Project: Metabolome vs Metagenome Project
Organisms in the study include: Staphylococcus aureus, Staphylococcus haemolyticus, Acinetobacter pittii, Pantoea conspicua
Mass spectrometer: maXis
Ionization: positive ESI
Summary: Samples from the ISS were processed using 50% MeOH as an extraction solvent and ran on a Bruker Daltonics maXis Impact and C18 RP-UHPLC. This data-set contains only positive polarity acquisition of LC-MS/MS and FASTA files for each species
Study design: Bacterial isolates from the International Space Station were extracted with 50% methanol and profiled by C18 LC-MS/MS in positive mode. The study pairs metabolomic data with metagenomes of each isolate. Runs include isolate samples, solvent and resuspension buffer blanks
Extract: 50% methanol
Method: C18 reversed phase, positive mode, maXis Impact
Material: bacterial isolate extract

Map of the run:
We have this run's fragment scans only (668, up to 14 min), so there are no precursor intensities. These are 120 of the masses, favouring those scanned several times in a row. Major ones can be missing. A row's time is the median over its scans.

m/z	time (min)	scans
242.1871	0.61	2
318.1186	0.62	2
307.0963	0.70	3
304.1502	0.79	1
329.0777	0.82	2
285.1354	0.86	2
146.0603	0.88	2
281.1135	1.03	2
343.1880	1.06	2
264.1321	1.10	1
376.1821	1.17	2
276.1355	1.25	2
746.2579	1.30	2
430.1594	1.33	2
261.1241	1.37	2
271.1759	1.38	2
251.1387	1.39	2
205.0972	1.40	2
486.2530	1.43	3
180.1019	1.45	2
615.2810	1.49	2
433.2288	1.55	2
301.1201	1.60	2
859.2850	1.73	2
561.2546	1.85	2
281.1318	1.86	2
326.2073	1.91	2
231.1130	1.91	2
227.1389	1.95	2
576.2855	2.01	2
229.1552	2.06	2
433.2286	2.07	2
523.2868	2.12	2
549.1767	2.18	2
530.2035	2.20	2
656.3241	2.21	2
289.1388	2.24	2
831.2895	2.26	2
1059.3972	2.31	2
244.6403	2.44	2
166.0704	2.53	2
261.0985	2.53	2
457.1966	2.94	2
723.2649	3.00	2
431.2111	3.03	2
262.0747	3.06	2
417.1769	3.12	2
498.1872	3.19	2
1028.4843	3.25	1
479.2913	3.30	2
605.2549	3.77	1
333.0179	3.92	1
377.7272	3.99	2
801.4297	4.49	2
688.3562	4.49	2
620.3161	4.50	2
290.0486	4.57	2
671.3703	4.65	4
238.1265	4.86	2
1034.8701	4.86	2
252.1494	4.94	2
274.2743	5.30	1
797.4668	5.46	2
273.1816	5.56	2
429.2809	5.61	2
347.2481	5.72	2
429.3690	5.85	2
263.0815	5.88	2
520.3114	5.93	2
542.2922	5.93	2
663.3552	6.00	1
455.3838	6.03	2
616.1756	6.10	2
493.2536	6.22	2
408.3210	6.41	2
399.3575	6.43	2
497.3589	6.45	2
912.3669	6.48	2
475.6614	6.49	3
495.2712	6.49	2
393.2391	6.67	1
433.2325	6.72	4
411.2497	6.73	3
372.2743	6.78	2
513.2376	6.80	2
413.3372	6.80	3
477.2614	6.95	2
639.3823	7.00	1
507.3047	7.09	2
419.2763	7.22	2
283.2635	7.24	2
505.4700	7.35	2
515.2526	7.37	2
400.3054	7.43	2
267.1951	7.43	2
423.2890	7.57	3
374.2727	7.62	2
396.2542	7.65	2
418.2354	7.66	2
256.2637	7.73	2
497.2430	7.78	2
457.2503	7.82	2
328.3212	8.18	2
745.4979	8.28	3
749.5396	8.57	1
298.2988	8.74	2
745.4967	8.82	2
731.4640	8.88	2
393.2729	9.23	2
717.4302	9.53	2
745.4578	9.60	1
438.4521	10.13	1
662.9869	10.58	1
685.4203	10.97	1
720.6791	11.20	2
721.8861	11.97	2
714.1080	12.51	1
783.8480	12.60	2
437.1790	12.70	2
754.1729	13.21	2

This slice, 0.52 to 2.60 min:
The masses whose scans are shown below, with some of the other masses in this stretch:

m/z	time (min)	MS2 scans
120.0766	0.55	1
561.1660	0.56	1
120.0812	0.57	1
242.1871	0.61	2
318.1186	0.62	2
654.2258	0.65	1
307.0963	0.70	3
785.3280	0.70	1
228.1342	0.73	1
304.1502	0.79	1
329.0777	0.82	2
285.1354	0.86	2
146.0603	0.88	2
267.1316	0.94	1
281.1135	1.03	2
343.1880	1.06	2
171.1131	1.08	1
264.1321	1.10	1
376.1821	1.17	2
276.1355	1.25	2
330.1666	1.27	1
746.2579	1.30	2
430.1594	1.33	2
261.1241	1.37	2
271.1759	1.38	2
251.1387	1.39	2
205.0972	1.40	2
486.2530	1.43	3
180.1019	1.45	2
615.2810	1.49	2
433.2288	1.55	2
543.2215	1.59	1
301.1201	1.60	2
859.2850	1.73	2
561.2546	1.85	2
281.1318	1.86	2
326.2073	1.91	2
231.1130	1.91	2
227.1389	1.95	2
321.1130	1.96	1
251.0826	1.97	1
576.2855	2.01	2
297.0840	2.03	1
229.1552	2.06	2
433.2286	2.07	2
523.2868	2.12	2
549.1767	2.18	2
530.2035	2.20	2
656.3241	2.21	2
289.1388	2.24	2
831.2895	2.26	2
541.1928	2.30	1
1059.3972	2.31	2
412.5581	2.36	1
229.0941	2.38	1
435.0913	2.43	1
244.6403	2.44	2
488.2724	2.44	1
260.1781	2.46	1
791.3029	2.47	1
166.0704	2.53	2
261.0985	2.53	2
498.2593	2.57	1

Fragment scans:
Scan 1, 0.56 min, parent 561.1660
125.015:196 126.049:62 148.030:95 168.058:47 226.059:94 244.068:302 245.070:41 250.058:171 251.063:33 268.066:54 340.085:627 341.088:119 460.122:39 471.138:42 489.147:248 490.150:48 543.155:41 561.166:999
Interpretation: Tentative formulas, best first: C28H30N2NaO7S+, score 0.13. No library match.

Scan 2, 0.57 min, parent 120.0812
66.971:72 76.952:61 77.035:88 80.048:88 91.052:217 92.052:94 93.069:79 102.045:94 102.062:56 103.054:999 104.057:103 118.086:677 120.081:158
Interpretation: Composition C8H10N+; not identified further. This scan alone may not settle the call.
Fragment ions:
- 103.054 C8H7+
- 120.081 C8H10N+ precursor

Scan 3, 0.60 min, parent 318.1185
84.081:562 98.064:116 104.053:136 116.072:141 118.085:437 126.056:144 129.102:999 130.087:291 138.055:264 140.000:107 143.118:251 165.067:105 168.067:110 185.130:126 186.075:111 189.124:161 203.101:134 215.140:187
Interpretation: Neutral losses: C5H8O4 to 186.075, C6H12O6 to 138.055. Low-mass fragments fit 143.118 C7H15N2O+, 138.055 C7H8NO2+, 84.081 C5H10N+. No formula scored well. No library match.

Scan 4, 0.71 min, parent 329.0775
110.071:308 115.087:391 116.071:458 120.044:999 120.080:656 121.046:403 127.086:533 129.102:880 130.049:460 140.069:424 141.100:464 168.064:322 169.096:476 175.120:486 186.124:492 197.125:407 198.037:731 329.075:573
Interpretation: Low-mass fragments fit 130.049 C5H8NO3+, 120.080 C8H10N+, 116.071 C5H10NO2+, 115.087 C5H11N2O+. No formula scored well. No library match.

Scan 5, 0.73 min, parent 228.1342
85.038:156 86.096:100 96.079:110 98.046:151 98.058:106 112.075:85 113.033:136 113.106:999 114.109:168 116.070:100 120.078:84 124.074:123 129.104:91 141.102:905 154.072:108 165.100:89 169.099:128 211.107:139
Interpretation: Ion formula probably C10H18N3O3+.

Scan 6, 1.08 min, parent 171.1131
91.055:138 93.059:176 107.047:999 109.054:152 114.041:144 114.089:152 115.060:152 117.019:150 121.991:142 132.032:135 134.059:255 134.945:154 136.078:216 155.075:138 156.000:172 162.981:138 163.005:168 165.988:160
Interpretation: Ion formula probably C8H15N2O2+. Much of the strong signal is not assigned to this ion.

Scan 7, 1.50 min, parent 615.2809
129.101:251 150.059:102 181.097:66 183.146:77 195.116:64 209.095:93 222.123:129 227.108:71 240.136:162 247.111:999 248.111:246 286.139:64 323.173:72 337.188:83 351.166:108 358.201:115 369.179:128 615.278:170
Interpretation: Likely formula C26H42N6O9S ([M+H]+, ion C26H43N6O9S+). Likely class: Polypeptides.
Fragment ions:
- 129.101 C6H13N2O+
- 150.059 C5H12NO2S+
- 181.097 C9H13N2O2+
- 222.123 C11H16N3O2+
- 286.139 C12H20N3O5+
- 337.188 C16H25N4O4+
- 615.278 C26H43N6O9S+ precursor
Possible structures for C26H42N6O9S [M+H]+ (probability):
- CSCCC(NC(=O)C1CCCN1C(=O)C(CCC(=O)O)NC(=O)C(CCCCN)NC(=O)C1CCC(=O)N1)C(=O)O (in silico) 0.21
- none of these 0.79

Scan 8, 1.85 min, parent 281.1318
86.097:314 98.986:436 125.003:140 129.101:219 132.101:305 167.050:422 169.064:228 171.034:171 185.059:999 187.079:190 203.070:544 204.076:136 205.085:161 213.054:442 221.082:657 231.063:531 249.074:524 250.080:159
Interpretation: Low-mass fragments fit 86.097 C5H12N+. No formula scored well. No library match.

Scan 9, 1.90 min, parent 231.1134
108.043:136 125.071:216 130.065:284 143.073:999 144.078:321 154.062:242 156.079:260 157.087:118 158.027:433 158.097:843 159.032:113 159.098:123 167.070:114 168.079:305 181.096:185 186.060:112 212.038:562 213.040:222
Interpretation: Composition C13H15N2O2+; not identified further. This scan alone may not settle the call.

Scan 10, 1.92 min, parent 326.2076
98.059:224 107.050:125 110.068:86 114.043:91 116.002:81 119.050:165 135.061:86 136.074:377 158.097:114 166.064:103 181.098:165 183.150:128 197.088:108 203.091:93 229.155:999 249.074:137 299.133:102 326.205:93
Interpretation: Likely formula C16H27N3O4 ([M+H]+, ion C16H28N3O4+). This scan alone may not settle the call.
Fragment ions:
- 98.059 C5H8NO+
- 107.050 C7H7O+
- 119.050 C8H7O+
- 158.097 C11H12N+
- 181.098 C9H13N2O2+
- 183.150 C10H19N2O+
- 229.155 C11H21N2O3+
- 326.205 C16H28N3O4+ precursor
Possible structures for C16H27N3O4 [M+H]+ (probability):
- Pro-Pro-Ile, CCC(C)C(NC(=O)C1CCCN1C(=O)C1CCCN1)C(=O)O 0.14
- Pro-Pro-Leu, CC(C)CC(NC(=O)C1CCCN1C(=O)C1CCCN1)C(=O)O 0.13
- CC(C)C(NC(=O)C1CCN(C(=O)C2CCCN2)CC1)C(=O)O 0.05
- none of these 0.68

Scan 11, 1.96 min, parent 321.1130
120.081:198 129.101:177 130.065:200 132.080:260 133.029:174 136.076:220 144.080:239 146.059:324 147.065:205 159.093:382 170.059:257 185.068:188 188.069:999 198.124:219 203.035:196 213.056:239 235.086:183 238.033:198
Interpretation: Low-mass fragments fit 136.076 C8H10NO+, 130.065 C9H8N+, 120.081 C8H10N+. No formula scored well. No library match.

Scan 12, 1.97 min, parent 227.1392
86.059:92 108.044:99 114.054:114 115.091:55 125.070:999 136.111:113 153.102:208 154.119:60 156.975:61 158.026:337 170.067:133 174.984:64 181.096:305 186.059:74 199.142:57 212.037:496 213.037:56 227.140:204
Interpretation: Likely formula C11H18N2O3 ([M+H]+, ion C11H19N2O3+). This scan alone may not settle the call.
Fragment ions:
- 108.044 C6H6NO+
- 114.054 C5H8NO2+
- 125.070 C6H9N2O+
- 136.111 C9H14N+
- 153.102 C8H13N2O+
- 170.067 C7H10N2O3+•
- 181.096 C9H13N2O2+
- 227.140 C11H19N2O3+ precursor

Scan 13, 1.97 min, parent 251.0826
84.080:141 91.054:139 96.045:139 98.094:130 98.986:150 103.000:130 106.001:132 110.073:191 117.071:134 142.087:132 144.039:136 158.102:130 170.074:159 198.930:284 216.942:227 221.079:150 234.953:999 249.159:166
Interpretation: Ion formula probably C10H16N2NaO2S+. Another ion of the same compound would help confirm this. Much of the strong signal is not assigned to this ion.

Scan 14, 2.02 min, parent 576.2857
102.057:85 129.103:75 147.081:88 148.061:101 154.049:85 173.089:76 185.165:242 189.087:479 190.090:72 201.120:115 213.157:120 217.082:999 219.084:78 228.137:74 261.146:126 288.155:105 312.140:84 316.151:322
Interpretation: Likely formula C24H41N5O11 ([M+H]+, ion C24H42N5O11+).
Fragment ions:
- 129.103 C6H13N2O+
- 147.081 C10H11O+
- 154.049 C7H8NO3+
- 185.165 C10H21N2O+
- 189.087 C7H13N2O4+
- 217.082 C8H13N2O5+
- 261.146 C11H21N2O5+
- 288.155 C12H22N3O5+
- 312.140 C10H22N3O8+
- 316.151 C13H22N3O6+
Possible structures for C24H41N5O11 [M+H]+ (probability):
- CC(C)CC(NC(=O)C(NC(=O)C(NC(=O)C(N)CC(=O)O)C(C)O)C(C)C)C(=O)NC(CCC(=O)O)C(=O)O 0.18
- none of these 0.82

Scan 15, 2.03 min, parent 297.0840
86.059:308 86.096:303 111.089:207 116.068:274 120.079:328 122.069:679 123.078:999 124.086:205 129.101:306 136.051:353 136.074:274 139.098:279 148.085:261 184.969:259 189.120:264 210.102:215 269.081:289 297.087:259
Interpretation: Likely Cc1ncc(Cn2c(C)c(CCO)sc2=S)c(N)n1 (C12H16N4OS2, [M+H]+).

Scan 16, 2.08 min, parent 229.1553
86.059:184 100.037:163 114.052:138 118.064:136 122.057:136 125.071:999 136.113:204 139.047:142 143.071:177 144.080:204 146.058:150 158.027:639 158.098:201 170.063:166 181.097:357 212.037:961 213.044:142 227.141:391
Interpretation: Ion formula probably C11H21N2O3+. This scan alone may not settle the call. Much of the strong signal is not assigned to this ion.

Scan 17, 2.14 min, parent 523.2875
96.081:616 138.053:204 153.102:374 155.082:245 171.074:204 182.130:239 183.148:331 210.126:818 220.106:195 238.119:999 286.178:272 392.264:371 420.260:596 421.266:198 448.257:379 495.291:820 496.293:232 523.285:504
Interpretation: Neutral losses: CO to 495.291, C2H5NO2 to 448.257. Low-mass fragments fit 96.081 C6H10N+. No formula scored well. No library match.

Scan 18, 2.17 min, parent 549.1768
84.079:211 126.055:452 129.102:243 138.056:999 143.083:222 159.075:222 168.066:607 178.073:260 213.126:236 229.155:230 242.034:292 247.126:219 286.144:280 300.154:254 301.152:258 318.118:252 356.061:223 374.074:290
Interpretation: Low-mass fragments fit 168.066 C8H10NO3+, 138.056 C7H8NO2+, 129.102 C6H13N2O+, 126.055 C6H8NO2+. No formula scored well. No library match.

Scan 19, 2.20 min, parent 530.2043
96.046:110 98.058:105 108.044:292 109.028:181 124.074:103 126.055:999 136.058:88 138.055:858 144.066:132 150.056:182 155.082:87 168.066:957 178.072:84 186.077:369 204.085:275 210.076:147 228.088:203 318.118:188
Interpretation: Low-mass fragments fit 168.066 C8H10NO3+, 138.055 C7H8NO2+. No formula scored well. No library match.

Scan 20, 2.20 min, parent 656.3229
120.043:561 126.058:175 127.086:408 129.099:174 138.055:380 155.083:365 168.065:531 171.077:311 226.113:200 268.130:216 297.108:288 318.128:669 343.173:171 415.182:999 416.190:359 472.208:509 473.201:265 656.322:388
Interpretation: No formula scored well. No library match.

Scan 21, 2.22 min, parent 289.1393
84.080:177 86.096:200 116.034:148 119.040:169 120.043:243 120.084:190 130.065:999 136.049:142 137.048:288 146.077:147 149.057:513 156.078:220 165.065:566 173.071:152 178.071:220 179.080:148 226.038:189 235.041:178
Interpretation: Low-mass fragments fit 116.034 C4H6NO3+, 86.096 C5H12N+, 84.080 C5H10N+. No formula scored well. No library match.

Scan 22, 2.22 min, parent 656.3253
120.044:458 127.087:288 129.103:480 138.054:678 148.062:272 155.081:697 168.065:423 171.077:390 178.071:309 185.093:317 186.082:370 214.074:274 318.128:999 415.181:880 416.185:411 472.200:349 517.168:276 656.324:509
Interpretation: Low-mass fragments fit 129.103 C6H13N2O+, 127.087 C6H11N2O+. No formula scored well. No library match.

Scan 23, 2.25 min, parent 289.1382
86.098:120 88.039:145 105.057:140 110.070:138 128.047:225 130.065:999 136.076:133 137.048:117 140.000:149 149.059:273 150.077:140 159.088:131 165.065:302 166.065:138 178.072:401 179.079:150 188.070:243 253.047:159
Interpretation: Low-mass fragments fit 136.076 C8H10NO+, 130.065 C9H8N+, 88.039 C3H6NO2+. No formula scored well. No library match.

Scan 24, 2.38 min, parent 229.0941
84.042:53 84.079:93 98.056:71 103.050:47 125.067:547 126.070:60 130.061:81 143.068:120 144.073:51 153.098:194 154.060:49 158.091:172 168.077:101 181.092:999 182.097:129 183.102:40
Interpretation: Tentative formulas, best first: C8H13N4O4+, score 0.08. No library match.

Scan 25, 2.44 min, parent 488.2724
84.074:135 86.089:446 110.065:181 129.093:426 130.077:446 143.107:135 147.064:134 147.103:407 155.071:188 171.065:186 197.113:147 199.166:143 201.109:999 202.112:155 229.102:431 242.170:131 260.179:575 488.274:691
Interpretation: Low-mass fragments fit 155.071 C8H11O3+, 143.107 C8H15O2+. No formula scored well. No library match.

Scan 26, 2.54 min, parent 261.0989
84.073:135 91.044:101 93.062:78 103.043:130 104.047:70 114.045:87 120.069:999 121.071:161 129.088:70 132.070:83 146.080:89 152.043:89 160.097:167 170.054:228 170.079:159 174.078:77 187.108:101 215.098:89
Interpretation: Low-mass fragments fit 160.097 C7H14NO3+, 146.080 C6H12NO3+. No formula scored well. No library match.

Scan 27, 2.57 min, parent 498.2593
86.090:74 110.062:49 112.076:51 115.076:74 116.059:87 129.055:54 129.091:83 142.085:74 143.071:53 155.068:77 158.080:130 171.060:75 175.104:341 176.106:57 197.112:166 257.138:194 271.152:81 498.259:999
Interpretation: Low-mass fragments fit 143.071 C7H11O3+, 115.076 C6H11O2+, 112.076 C6H10NO+. No formula scored well. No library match.

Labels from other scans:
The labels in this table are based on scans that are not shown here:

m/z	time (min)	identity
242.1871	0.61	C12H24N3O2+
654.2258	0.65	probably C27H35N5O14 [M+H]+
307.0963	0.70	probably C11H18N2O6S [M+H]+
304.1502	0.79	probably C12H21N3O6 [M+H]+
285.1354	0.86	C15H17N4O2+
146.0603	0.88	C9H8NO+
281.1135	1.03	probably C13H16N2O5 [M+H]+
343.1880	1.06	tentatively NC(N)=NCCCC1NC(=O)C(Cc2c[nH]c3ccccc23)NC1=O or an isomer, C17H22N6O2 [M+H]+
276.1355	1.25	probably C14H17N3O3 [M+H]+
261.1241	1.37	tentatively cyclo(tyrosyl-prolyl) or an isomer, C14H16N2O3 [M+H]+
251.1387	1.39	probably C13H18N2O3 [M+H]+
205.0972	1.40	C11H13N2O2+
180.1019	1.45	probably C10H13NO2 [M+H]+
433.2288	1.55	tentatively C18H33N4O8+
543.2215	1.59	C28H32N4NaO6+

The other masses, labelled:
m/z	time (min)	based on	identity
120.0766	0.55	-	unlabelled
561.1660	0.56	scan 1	unlabelled
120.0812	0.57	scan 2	probably C8H10N+
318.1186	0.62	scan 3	unlabelled
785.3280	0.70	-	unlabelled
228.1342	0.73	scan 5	tentatively C10H18N3O3+
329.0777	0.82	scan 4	unlabelled
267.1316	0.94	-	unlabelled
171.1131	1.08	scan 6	tentatively C8H15N2O2+ (the spectrum may be mixed)
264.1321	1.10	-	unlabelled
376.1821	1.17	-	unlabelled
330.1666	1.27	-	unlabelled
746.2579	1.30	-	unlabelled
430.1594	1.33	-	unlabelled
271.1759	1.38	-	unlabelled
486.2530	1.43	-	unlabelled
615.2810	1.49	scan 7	probably C26H42N6O9S [M+H]+
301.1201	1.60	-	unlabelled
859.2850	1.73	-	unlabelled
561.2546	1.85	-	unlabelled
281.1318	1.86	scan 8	unlabelled
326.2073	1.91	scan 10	probably C16H27N3O4 [M+H]+
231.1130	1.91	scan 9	probably C13H15N2O2+
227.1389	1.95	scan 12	probably C11H18N2O3 [M+H]+
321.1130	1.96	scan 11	unlabelled
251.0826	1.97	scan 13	tentatively C10H16N2NaO2S+ (the spectrum may be mixed)
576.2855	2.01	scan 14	probably C24H41N5O11 [M+H]+
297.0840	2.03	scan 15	likely Cc1ncc(Cn2c(C)c(CCO)sc2=S)c(N)n1, C12H16N4OS2 [M+H]+
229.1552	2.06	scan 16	tentatively C11H21N2O3+ (the spectrum may be mixed)
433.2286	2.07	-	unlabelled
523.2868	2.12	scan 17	unlabelled
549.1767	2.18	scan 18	unlabelled
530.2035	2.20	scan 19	unlabelled
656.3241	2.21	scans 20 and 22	unlabelled
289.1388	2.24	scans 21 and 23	unlabelled
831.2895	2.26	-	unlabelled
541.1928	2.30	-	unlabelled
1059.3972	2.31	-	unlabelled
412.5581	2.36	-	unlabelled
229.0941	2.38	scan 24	unlabelled
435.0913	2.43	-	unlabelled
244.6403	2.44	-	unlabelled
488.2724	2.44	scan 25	unlabelled
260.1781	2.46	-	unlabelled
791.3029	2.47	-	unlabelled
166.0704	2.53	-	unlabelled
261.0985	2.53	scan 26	unlabelled
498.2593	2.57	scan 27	unlabelled